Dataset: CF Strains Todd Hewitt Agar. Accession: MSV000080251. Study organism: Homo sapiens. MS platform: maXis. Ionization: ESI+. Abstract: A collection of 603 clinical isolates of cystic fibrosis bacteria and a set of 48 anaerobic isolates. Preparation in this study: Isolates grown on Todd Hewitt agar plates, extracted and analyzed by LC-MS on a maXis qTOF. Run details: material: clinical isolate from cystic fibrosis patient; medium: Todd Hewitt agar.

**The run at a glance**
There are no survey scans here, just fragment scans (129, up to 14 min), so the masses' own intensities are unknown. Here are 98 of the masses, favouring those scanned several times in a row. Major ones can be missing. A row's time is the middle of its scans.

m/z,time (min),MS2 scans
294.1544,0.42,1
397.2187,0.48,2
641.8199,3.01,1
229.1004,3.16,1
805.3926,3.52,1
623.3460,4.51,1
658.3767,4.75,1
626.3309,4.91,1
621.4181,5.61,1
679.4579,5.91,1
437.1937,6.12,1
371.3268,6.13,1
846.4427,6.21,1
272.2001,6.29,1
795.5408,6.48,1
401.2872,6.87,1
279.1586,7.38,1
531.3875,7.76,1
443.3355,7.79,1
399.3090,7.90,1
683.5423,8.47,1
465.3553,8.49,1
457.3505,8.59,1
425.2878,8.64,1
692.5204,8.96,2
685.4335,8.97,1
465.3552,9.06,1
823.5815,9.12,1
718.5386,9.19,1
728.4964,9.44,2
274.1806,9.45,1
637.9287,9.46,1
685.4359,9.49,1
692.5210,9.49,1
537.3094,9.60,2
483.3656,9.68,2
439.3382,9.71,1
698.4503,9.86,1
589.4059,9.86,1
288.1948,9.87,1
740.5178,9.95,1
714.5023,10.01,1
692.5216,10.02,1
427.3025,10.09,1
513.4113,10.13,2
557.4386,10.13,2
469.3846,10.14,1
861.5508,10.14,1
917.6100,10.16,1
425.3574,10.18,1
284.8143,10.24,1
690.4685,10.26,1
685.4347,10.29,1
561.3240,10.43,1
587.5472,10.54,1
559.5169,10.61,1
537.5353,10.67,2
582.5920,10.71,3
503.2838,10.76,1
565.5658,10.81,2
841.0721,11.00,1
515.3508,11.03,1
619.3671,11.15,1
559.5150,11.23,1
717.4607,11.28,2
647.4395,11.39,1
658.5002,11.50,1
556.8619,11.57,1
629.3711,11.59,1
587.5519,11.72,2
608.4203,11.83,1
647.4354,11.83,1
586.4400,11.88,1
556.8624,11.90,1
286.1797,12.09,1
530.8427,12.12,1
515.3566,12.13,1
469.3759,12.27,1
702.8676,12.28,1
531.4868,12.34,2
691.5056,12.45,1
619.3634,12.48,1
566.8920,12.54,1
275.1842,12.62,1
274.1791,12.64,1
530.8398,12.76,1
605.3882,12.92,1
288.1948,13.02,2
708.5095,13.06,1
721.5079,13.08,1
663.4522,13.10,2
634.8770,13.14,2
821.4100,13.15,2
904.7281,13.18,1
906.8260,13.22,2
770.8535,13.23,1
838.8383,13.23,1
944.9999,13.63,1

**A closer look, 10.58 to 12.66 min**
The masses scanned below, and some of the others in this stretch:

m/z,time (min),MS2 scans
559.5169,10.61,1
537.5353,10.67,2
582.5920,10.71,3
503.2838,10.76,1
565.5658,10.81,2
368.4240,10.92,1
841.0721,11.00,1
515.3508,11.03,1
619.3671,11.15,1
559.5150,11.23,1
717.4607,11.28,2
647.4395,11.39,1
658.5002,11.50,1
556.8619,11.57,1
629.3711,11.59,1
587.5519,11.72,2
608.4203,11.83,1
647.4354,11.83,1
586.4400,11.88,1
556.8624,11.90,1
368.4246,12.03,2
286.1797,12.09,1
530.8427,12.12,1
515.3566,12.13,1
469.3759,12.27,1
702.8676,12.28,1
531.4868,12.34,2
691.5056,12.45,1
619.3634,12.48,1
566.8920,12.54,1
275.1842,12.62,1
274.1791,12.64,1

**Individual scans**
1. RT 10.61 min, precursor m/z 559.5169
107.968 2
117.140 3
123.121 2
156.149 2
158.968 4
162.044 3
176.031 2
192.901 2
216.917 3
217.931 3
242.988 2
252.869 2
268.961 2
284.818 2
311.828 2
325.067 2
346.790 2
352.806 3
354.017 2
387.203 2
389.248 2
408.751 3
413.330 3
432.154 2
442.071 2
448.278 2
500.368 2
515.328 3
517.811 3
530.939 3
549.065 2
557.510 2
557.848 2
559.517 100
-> Best ion formula, uncertain: C34H68N2NaO2+. This ion alone may not settle the call.

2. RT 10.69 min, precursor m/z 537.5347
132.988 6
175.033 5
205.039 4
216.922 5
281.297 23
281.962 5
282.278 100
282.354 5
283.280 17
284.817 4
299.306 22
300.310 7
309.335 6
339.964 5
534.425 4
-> Likely formula C34H68N2O2 ([M+H]+, ion C34H69N2O2+). This scan alone may not settle the call. Estimated probability 0.71.
Structure candidates for C34H68N2O2 [M+H]+, most likely first: N-[2-(hexadecanoylamino)ethyl]hexadecanamide, CCCCCCCCCCCCCCCC(=O)NCCNC(=O)CCCCCCCCCCCCCCC: 21% | 2-hexyl-N-[2-(2-hexyldecanoylamino)ethyl]decanamide, CCCCCCCCC(CCCCCC)C(=O)NCCNC(=O)C(CCCCCC)CCCCCCCC: 4% | none of these: 75%
Peak assignments: 282.278 C18H36NO+ | 299.306 C18H39N2O+

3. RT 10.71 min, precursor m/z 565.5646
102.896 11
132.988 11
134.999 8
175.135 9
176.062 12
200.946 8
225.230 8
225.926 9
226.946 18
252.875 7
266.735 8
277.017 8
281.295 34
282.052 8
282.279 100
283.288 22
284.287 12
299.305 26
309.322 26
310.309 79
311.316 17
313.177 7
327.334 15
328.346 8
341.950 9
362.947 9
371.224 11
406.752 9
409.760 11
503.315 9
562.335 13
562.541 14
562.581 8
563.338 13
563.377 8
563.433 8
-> Best ion formula, uncertain: C36H73N2O2+. Estimated probability 0.58.
Structure candidates for C36H72N2O2 [M+H]+, most likely first: N-[2-(hexadecanoylamino)ethyl]octadecanamide, CCCCCCCCCCCCCCCCCC(=O)NCCNC(=O)CCCCCCCCCCCCCCC: 29% | N-[4-(hexadecanoylamino)butyl]hexadecanamide, CCCCCCCCCCCCCCCC(=O)NCCCCNC(=O)CCCCCCCCCCCCCCC: 4% | none of these: 67%
Peak assignments: 225.230 C14H29N2+ | 281.295 C18H37N2+ | 282.279 C18H36NO+ | 299.305 C18H39N2O+ | 310.309 C20H40NO+ | 327.334 C20H43N2O+

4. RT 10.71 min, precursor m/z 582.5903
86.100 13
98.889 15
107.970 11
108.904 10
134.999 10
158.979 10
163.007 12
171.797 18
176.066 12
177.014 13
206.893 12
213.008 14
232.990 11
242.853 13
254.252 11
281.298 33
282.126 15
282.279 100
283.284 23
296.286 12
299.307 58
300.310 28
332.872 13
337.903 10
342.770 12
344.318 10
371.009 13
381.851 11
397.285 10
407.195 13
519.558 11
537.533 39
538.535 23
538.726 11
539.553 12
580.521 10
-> Best ion formula, uncertain: C36H76N3O2+. This ion alone may not settle the call. Much of the strong signal is not assigned to this ion.

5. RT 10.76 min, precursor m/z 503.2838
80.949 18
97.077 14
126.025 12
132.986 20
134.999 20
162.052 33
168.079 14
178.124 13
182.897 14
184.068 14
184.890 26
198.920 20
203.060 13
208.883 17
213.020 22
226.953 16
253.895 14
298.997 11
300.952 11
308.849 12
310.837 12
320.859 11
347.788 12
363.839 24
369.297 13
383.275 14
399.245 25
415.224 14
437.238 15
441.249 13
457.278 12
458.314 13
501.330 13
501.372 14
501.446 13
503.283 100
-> Neutral losses: CH2O2 to 457.278. By mass alone: 97.077 C5H9N2+. No confident formula. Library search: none.

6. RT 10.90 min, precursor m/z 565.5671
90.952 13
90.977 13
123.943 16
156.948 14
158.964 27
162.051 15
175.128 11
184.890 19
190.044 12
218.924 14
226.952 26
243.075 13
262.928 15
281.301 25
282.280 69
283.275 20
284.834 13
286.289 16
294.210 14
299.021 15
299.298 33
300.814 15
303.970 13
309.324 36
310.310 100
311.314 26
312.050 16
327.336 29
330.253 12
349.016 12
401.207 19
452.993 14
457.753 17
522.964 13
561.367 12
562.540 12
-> Best ion formula, uncertain: C36H73N2O2+. Much of the strong signal is not assigned to this ion.

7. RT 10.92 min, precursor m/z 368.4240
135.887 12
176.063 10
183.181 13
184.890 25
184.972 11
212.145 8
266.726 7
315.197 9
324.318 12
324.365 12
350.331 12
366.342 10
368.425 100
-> Best ion formula, uncertain: C25H54N+. This scan alone may not settle the call.

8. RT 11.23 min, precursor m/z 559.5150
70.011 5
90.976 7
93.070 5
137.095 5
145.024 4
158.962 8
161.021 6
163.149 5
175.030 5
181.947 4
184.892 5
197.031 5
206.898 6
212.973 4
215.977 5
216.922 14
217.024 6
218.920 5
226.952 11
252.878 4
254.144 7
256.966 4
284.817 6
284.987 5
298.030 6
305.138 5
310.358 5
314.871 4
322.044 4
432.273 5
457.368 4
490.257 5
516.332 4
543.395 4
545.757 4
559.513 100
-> Best ion formula, uncertain: C34H68N2NaO2+. This ion alone may not settle the call.

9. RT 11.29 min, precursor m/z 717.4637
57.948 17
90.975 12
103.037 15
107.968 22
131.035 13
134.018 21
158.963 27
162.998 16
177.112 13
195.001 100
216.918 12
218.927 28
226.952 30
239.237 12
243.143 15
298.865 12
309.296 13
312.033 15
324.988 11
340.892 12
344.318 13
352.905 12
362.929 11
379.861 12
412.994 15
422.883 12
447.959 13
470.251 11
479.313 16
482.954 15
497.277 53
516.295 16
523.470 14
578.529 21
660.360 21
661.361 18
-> By mass alone: 103.037 C4H7O3+. No confident formula. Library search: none.

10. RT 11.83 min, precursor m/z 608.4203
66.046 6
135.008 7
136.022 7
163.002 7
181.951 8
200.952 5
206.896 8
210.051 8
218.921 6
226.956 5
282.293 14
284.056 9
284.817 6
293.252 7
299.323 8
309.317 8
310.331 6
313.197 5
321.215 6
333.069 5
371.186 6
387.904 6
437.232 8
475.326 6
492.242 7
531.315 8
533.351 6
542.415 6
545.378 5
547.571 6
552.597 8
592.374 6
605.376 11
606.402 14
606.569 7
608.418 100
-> Best ion formula, uncertain: C36H60NNaO3P+. This ion alone may not settle the call.

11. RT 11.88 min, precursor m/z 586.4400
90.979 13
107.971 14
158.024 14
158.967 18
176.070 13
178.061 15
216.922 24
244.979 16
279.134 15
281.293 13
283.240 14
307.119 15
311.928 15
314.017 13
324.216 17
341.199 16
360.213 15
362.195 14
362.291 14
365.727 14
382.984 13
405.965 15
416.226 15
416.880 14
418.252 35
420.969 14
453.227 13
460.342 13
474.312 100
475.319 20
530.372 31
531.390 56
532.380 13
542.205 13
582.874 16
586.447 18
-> Best ion formula, uncertain: C36H61NO3P+. This scan alone may not settle the call. Much of the strong signal is not assigned to this ion.

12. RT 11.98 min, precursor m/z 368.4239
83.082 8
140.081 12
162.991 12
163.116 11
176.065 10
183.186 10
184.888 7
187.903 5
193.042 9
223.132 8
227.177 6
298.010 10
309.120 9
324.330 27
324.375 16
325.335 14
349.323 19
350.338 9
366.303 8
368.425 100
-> Best ion formula, uncertain: C25H54N+. This scan alone may not settle the call.

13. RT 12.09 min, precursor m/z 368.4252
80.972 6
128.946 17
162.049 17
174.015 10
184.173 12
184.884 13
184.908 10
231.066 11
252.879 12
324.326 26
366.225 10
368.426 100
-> Best ion formula, uncertain: C25H54N+. Much of the strong signal is not assigned to this ion.

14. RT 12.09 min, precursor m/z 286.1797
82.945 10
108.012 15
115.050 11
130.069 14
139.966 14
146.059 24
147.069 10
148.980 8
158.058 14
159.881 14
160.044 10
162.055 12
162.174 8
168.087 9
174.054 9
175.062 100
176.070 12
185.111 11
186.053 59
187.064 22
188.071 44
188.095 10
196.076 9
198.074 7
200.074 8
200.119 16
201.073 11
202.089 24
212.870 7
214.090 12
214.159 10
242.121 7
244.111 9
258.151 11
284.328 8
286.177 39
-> Likely formula C18H23NO2 ([M+H]+, ion C18H24NO2+). Estimated probability 0.88. Class: Quinolines and derivatives.
Structure candidates for C18H23NO2 [M+H]+, most likely first: 1-hydroxy-2-(non-1-en-1-yl)quinolin-4-one, CCCCCCCC=Cc1cc(=O)c2ccccc2n1O: 29% | 1-hydroxy-2-[(E)-non-2-enyl]quinolin-4-one, CCCCCCC=CCc1cc(=O)c2ccccc2n1O: 4% | none of these: 67%
Peak assignments: 146.059 C9H8NO+ | 162.055 C9H8NO2+ | 174.054 C10H8NO2+ | 176.070 C10H10NO2+ | 186.053 C11H8NO2+ | 188.071 C11H10NO2+ loss of C7H14 | 214.159 C15H20N+ loss of C3H4O2 | 286.177 C18H24NO2+ (precursor)

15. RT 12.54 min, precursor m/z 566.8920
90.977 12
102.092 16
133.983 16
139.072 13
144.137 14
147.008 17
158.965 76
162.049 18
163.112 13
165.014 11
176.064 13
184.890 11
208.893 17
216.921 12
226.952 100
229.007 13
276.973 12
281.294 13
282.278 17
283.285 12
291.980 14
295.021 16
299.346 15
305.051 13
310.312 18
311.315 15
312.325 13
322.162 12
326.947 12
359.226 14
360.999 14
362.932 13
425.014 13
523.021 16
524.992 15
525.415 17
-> By mass alone: 163.112 C11H15O+, 102.092 C5H12NO+. No confident formula. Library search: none.

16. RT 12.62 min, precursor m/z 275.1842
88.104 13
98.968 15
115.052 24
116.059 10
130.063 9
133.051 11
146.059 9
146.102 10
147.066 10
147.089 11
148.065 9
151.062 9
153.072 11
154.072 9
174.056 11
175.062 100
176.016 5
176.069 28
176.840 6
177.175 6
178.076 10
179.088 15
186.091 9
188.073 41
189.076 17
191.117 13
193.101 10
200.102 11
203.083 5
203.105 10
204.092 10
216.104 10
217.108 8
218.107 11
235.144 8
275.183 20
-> Likely formula C17H23NO2 ([M+H]+, ion C17H24NO2+). The selected precursor is its M+1 isotope peak. Estimated probability 0.80.

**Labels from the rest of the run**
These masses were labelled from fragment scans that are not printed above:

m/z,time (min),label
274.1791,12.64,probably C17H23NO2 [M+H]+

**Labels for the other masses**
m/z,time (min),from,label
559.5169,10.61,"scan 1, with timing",probably [M+Na]+ of the molecule that gives 537.5353 (C34H68N2O2)
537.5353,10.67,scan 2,probably C34H68N2O2 [M+H]+
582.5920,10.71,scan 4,tentatively C36H76N3O2+ (the spectrum may be mixed)
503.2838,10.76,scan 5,unknown
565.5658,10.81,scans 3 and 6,tentatively C36H73N2O2+
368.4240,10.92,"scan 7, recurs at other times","tentatively C25H54N+ (perhaps background, or a peak's tail)"
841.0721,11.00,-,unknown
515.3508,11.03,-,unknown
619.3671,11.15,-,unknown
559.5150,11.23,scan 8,tentatively C34H68N2NaO2+
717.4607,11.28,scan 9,unknown
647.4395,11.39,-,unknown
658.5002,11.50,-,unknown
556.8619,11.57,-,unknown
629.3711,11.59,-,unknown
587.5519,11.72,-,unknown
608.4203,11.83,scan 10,tentatively C36H60NNaO3P+
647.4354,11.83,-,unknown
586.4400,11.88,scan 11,tentatively C36H61NO3P+ (the spectrum may be mixed)
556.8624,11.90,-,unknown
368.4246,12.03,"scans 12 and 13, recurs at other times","tentatively C25H54N+ (perhaps background, or a peak's tail)"
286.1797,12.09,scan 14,probably C18H23NO2 [M+H]+
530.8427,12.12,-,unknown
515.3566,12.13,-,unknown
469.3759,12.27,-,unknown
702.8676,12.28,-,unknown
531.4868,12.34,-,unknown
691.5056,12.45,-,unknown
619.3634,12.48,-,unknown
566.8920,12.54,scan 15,unknown
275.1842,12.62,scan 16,perhaps an isotope peak of C17H24NO2+

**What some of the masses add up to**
- At 10.67 min, 2 masses probably come from one molecule, C34H68N2O2: 537.5353 [M+H]+ and 559.5169 [M+Na]+.